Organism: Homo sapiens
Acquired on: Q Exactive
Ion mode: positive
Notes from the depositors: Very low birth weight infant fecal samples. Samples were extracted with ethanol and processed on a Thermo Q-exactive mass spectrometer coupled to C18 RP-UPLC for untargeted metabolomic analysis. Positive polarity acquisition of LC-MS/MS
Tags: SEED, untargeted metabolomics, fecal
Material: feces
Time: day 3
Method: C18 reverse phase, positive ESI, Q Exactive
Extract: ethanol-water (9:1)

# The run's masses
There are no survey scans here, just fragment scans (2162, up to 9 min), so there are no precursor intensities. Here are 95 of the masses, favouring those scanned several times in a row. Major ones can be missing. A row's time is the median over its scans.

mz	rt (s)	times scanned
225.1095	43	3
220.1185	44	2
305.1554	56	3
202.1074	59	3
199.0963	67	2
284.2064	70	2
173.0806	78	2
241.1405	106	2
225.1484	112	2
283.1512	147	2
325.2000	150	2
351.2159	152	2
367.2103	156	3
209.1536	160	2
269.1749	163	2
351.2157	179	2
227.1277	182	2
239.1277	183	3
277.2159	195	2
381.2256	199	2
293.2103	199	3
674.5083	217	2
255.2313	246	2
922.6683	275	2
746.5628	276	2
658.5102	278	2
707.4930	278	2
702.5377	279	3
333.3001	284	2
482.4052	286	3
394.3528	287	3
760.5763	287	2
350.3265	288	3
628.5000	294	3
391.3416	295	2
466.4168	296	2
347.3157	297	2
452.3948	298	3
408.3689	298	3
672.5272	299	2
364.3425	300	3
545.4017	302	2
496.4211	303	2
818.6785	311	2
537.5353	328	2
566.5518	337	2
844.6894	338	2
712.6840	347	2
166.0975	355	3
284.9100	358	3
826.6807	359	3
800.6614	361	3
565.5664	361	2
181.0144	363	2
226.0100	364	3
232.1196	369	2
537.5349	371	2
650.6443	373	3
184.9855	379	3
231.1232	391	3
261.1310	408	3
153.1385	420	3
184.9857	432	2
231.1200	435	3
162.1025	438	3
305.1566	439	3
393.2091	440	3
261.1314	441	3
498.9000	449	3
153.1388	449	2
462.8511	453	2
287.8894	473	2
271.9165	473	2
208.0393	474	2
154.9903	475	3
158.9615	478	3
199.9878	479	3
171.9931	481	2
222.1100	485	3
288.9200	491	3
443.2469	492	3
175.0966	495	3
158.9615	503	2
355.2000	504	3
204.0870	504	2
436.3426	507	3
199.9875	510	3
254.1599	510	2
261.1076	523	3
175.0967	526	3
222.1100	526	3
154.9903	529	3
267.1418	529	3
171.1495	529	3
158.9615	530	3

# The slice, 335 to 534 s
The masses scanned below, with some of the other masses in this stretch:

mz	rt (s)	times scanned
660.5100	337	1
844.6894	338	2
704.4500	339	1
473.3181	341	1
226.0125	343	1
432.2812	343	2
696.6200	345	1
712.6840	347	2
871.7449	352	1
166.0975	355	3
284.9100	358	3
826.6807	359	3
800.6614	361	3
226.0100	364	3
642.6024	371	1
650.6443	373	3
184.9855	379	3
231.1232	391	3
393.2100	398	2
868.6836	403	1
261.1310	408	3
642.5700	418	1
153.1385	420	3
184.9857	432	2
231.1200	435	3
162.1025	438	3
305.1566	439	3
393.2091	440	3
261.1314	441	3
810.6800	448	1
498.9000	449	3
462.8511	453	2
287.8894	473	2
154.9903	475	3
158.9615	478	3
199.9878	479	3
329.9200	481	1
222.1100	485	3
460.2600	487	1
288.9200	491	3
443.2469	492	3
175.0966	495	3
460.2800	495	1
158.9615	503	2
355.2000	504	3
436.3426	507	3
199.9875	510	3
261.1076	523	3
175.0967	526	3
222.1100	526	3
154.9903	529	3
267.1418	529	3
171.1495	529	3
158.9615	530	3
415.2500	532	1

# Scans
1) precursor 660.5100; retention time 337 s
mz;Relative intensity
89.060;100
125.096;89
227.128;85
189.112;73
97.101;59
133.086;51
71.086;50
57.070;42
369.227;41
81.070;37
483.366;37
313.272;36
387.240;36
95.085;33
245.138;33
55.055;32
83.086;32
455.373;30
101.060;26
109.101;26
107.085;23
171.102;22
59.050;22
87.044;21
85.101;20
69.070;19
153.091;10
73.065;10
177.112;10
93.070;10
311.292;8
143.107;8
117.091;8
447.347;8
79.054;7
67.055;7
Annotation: Best ion formula, uncertain: C36H70NO9+. This scan alone may not settle the call. (p = 0.51).
Annotated peaks: m/z 483.366 C28H51O6+; m/z 455.373 C27H51O5+; m/z 387.240 C20H35O7+; m/z 313.272 C19H37O3+; m/z 311.292 C20H39O2+; m/z 245.138 C12H21O5+; m/z 227.128 C12H19O4+; m/z 189.112 C9H17O4+; m/z 171.102 C9H15O3+; m/z 153.091 C9H13O2+; m/z 143.107 C8H15O2+; m/z 125.096 C8H13O+; m/z 117.091 C6H13O2+; m/z 109.101 C8H13+; m/z 107.085 C8H11+; m/z 101.060 C5H9O2+; m/z 97.101 C7H13+; m/z 95.085 C7H11+; m/z 93.070 C7H9+; m/z 87.044 C4H7O2+; m/z 85.101 C6H13+; m/z 83.086 C6H11+; m/z 81.070 C6H9+; m/z 79.054 C6H7+; m/z 73.065 C4H9O+; m/z 71.086 C5H11+; m/z 69.070 C5H9+; m/z 67.055 C5H7+; m/z 59.050 C3H7O+; m/z 57.070 C4H9+; m/z 55.055 C4H7+

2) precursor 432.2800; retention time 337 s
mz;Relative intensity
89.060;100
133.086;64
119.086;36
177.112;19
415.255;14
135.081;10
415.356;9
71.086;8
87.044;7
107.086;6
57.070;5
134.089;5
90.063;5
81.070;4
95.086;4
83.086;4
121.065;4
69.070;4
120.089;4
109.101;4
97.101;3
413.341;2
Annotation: [M+NH4]+ of C18H38O10, probably Nonaethylene glycol, OCCOCCOCCOCCOCCOCCOCCOCCOCCO. (p = 0.88).
Annotated peaks: m/z 415.255 C18H39O10+ (NH3 lost); m/z 177.112 C8H17O4+ from *CCOCCOCCOCCO; m/z 135.081 C9H11O+; m/z 133.086 C6H13O3+ from *CCOCCOCCO; m/z 119.086 C9H11+; m/z 107.086 C8H11+; m/z 95.086 C7H11+; m/z 89.060 C4H9O2+ from *CCOCCO; m/z 87.044 C4H7O2+; m/z 83.086 C6H11+; m/z 81.070 C6H9+; m/z 71.086 C5H11+; m/z 57.070 C4H9+
Ranked candidates for C18H38O10 [M+NH4]+: 88% Nonaethylene glycol, OCCOCCOCCOCCOCCOCCOCCOCCOCCO; 12% other

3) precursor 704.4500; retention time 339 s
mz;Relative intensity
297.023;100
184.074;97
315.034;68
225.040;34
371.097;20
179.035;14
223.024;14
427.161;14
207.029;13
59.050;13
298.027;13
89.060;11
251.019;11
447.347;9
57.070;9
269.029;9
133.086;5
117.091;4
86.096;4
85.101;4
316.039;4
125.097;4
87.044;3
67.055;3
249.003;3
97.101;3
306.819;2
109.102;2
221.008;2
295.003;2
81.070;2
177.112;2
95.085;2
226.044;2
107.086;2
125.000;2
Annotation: Low-mass fragments fit 89.060 C4H9O2+, 59.050 C3H7O+, 57.070 C4H9+. Tentative formulas, best first: C36H67NO10P+ 0.22. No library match.

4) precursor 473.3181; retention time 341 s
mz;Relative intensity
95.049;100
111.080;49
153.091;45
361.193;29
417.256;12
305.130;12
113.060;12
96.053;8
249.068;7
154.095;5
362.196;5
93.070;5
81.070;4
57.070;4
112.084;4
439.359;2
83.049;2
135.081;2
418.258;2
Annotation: Composition C29H46O3P+; not identified further. This scan alone may not settle the call.

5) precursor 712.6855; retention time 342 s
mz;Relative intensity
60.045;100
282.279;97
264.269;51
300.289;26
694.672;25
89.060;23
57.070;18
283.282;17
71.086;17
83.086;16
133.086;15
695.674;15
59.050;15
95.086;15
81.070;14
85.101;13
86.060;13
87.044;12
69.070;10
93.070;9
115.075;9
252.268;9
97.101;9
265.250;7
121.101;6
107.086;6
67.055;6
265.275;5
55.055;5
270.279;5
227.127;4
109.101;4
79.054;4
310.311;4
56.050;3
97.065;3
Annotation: Likely formula C44H89NO5 ([M+H]+, ion C44H90NO5+). This scan alone may not settle the call. (p = 0.70).
Annotated peaks: m/z 694.672 C44H88NO4+ (H2O lost); m/z 300.289 C18H38NO2+; m/z 282.279 C18H36NO+; m/z 270.279 C17H36NO+; m/z 264.269 C18H34N+; m/z 252.268 C17H34N+; m/z 227.127 C12H19O4+; m/z 121.101 C9H13+; m/z 115.075 C6H11O2+; m/z 109.101 C8H13+; m/z 107.086 C8H11+; m/z 97.101 C7H13+; m/z 95.086 C7H11+; m/z 93.070 C7H9+; m/z 87.044 C4H7O2+; m/z 86.060 C4H8NO+; m/z 85.101 C6H13+; m/z 83.086 C6H11+; m/z 81.070 C6H9+; m/z 71.086 C5H11+; m/z 69.070 C5H9+; m/z 67.055 C5H7+; m/z 60.045 C2H6NO+; m/z 59.050 C3H7O+; m/z 57.070 C4H9+; m/z 55.055 C4H7+

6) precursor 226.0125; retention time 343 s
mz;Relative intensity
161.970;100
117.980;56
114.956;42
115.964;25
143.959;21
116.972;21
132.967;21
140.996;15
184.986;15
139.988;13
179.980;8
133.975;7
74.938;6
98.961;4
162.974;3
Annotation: Likely inorganic or metal-containing ion. (p = 0.80)

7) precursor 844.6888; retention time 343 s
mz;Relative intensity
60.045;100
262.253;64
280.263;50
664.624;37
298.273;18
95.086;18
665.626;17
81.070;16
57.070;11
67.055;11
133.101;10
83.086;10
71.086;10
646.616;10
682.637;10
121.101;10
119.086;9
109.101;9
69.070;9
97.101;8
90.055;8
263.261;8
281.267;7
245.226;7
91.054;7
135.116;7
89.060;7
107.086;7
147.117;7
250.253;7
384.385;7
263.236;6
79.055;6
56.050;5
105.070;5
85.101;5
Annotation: A weak lead: HexCer 42:1;O4, C48H93NO10, [M+H]+. (p = 0.63).
Annotated peaks: m/z 682.637 C42H84NO5+; m/z 664.624 C42H82NO4+; m/z 646.616 C42H80NO3+; m/z 384.385 C24H50NO2+; m/z 298.273 C18H36NO2+; m/z 280.263 C18H34NO+; m/z 263.236 C18H31O+; m/z 262.253 C18H32N+; m/z 250.253 C17H32N+; m/z 245.226 C18H29+; m/z 147.117 C11H15+; m/z 135.116 C10H15+; m/z 133.101 C10H13+; m/z 121.101 C9H13+; m/z 119.086 C9H11+; m/z 109.101 C8H13+; m/z 107.086 C8H11+; m/z 105.070 C8H9+; m/z 97.101 C7H13+; m/z 95.086 C7H11+; m/z 91.054 C7H7+; m/z 90.055 C3H8NO2+; m/z 85.101 C6H13+; m/z 83.086 C6H11+; m/z 81.070 C6H9+; m/z 79.055 C6H7+; m/z 71.086 C5H11+; m/z 69.070 C5H9+; m/z 67.055 C5H7+; m/z 60.045 C2H6NO+; m/z 57.070 C4H9+; m/z 56.050 C3H6N+

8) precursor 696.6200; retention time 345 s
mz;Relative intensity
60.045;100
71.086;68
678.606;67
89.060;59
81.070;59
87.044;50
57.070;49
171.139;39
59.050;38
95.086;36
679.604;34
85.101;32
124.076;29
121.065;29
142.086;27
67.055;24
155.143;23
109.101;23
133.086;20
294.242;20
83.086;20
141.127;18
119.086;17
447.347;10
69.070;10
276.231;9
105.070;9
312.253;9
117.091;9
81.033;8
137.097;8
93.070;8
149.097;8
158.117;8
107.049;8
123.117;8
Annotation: Low-mass fragments fit 137.097 C9H13O+, 123.117 C9H15+, 119.086 C9H11+, 109.101 C8H13+, 105.070 C8H9+, 95.086 C7H11+, 93.070 C7H9+, 89.060 C4H9O2+, 87.044 C4H7O2+, 85.101 C6H13+, 83.086 C6H11+, 81.070 C6H9+, 71.086 C5H11+, 69.070 C5H9+, 67.055 C5H7+, 60.045 C2H6NO+, 59.050 C3H7O+, 57.070 C4H9+. Often a marker: 89.060 (polyethylene glycol unit); isomers are possible. Formula: undetermined. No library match.

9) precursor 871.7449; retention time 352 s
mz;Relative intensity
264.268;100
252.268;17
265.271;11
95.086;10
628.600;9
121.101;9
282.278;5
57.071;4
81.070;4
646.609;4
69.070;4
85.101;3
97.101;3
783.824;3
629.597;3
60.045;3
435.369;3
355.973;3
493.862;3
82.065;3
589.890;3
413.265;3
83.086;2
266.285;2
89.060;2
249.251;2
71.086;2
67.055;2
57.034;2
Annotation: Low-mass fragments fit 121.101 C9H13+, 95.086 C7H11+. Formula: undetermined. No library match.

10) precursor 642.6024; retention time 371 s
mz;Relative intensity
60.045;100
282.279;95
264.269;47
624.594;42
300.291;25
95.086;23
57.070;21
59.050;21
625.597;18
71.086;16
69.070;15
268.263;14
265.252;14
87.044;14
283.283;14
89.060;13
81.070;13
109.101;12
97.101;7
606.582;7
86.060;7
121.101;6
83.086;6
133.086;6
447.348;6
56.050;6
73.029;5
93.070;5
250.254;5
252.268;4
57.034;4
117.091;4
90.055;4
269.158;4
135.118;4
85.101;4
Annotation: Composition C39H80NO5+; not identified further. (p = 0.99). Likely class: Sphingolipids.
Annotated peaks: m/z 624.594 C39H78NO4+ (H2O lost); m/z 606.582 C39H76NO3+ (2 H2O lost); m/z 300.291 C18H38NO2+; m/z 282.279 C18H36NO+; m/z 268.263 C17H34NO+; m/z 265.252 C18H33O+; m/z 264.269 C18H34N+; m/z 252.268 C17H34N+; m/z 250.254 C17H32N+; m/z 121.101 C9H13+; m/z 117.091 C6H13O2+; m/z 109.101 C8H13+; m/z 97.101 C7H13+; m/z 95.086 C7H11+; m/z 93.070 C7H9+; m/z 87.044 C4H7O2+; m/z 86.060 C4H8NO+; m/z 83.086 C6H11+; m/z 81.070 C6H9+; m/z 73.029 C3H5O2+; m/z 71.086 C5H11+; m/z 69.070 C5H9+; m/z 60.045 C2H6NO+; m/z 59.050 C3H7O+; m/z 57.070 C4H9+; m/z 57.034 C3H5O+; m/z 56.050 C3H6N+

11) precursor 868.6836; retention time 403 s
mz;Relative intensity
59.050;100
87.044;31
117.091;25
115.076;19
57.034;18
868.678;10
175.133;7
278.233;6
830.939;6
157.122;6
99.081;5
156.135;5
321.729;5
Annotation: [M+Na]+ of HexCer 42:0;O4, C48H95NO10. Another ion of the same compound would help confirm this. (p = 0.91).
Annotated peaks: m/z 868.678 C48H95NNaO10+ precursor; m/z 278.233 C14H32NO4+; m/z 175.133 C9H19O3+; m/z 157.122 C9H17O2+; m/z 117.091 C6H13O2+; m/z 115.076 C6H11O2+; m/z 99.081 C6H11O+; m/z 87.044 C4H7O2+; m/z 59.050 C3H7O+; m/z 57.034 C3H5O+

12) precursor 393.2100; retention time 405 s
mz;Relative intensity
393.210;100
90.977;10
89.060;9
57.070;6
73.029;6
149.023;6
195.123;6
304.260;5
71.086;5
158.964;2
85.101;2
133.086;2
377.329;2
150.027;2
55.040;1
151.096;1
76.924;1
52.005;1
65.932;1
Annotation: Composition C16H34NaO9+; not identified further. (p = 0.92). Likely class: Organooxygen compounds. Another ion of the same compound would help confirm this.
Annotated peaks: m/z 393.210 C16H34NaO9+ precursor; m/z 195.123 C8H19O5+; m/z 151.096 C6H15O4+; m/z 149.023 C8H5O3+; m/z 133.086 C6H13O3+; m/z 89.060 C4H9O2+; m/z 85.101 C6H13+; m/z 73.029 C3H5O2+; m/z 71.086 C5H11+; m/z 57.070 C4H9+

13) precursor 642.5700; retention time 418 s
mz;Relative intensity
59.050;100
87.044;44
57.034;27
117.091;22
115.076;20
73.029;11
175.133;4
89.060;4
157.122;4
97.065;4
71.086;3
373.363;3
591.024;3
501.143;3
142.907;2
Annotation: Low-mass fragments fit 87.044 C4H7O2+, 73.029 C3H5O2+, 59.050 C3H7O+, 57.034 C3H5O+. Tentative formulas, best first: C38H76NO6+ 0.45. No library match.

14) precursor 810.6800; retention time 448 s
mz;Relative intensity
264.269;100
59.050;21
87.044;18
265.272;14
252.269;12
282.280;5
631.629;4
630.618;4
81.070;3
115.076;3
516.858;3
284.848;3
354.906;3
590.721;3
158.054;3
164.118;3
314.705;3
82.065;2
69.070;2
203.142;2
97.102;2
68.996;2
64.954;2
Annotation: Lipid: HexCer 18:1;O2/24:1 (C48H91NO8, [M+H]+).
Annotated peaks: m/z 282.280 C18H36NO+; m/z 264.269 C18H34N+; m/z 252.269 C17H34N+; m/z 87.044 C4H7O2+; m/z 59.050 C3H7O+

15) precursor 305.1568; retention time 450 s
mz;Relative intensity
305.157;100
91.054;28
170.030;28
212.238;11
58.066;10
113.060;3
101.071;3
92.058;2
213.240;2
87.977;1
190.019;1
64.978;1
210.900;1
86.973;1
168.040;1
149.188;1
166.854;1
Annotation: Composition C12H26NaO7+; not identified further. Another ion of the same compound would help confirm this.

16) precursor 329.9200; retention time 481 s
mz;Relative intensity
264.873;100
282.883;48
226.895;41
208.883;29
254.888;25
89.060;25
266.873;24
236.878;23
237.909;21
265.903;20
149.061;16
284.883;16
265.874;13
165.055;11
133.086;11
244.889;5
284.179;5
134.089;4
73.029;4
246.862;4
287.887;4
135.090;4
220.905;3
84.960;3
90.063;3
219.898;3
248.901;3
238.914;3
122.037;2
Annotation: Likely inorganic or metal-containing ion. (p = 0.80)

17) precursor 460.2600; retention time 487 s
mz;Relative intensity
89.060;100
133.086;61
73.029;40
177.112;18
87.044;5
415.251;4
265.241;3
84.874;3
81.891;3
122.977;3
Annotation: Low-mass fragments fit 89.060 C4H9O2+, 73.029 C3H5O2+. Often a marker: 89.060 (polyethylene glycol unit); isomers are possible. Formula: undetermined. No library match.

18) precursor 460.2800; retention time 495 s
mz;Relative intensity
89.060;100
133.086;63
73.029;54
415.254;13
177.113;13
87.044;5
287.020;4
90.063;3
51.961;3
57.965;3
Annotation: Likely formula C19H38O11 ([M+NH4]+, ion C19H42NO11+). (p = 0.96).
Annotated peaks: m/z 415.254 C18H39O10+ (CH3NO lost); m/z 177.113 C8H17O4+; m/z 133.086 C6H13O3+; m/z 89.060 C4H9O2+; m/z 87.044 C4H7O2+; m/z 73.029 C3H5O2+
Ranked candidates for C19H38O11 [M+NH4]+: 21% O=COCCOCCOCCOCCOCCOCCOCCOCCOCCO (in silico); 79% other

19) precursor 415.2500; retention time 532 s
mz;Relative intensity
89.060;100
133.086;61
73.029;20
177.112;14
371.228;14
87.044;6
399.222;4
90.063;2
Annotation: Best ion formula, uncertain: C18H39O10+. Another ion of the same compound would help confirm this. (p = 0.56).
Annotated peaks: m/z 399.222 C17H35O10+ (CH4 lost); m/z 371.228 C16H35O9+ (C2H4O lost); m/z 177.112 C8H17O4+; m/z 133.086 C6H13O3+; m/z 89.060 C4H9O2+; m/z 87.044 C4H7O2+; m/z 73.029 C3H5O2+

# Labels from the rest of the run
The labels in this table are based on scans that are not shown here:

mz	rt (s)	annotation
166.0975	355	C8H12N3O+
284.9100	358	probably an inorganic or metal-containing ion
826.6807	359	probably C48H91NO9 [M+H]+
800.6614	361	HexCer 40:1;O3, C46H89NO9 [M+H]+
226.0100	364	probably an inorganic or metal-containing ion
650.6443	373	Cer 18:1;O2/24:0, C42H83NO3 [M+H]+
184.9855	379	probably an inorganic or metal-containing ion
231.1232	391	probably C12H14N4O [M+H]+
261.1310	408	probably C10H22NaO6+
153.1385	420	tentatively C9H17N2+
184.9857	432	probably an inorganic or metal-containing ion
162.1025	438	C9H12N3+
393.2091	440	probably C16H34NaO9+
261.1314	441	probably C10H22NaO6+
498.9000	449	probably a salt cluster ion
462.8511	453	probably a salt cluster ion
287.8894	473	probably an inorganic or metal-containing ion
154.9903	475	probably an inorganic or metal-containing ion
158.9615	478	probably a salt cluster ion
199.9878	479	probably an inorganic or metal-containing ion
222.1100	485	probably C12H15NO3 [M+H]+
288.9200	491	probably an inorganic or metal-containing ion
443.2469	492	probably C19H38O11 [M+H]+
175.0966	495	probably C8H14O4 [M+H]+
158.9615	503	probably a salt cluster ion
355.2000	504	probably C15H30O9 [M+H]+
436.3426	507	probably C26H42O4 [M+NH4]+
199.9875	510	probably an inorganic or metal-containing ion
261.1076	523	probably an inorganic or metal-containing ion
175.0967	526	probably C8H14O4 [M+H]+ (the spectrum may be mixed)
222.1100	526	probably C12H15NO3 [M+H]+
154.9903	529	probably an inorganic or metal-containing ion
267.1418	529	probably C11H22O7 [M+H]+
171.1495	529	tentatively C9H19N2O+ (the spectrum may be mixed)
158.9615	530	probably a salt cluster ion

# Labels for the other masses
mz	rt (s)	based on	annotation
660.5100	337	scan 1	tentatively C36H70NO9+
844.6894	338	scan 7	tentatively HexCer 42:1;O4, C48H93NO10 [M+H]+
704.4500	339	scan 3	unassigned
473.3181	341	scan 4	probably C29H46O3P+
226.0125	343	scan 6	probably an inorganic or metal-containing ion
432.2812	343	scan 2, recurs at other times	likely Nonaethylene glycol, C18H38O10 [M+NH4]+, usually a lab contaminant (perhaps background, or a peak's tail)
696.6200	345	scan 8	unassigned
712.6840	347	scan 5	probably C44H89NO5 [M+H]+
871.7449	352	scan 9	unassigned
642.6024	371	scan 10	C39H80NO5+
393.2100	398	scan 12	probably C16H34NaO9+
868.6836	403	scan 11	likely HexCer 42:0;O4, C48H95NO10 [M+Na]+
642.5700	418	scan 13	unassigned
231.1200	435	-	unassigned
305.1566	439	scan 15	probably C12H26NaO7+
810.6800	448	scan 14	HexCer 18:1;O2/24:1, C48H91NO8 [M+H]+
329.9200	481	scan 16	probably an inorganic or metal-containing ion
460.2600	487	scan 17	unassigned
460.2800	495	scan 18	probably C19H38O11 [M+NH4]+
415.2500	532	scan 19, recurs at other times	tentatively C18H39O10+ (perhaps background, or a peak's tail)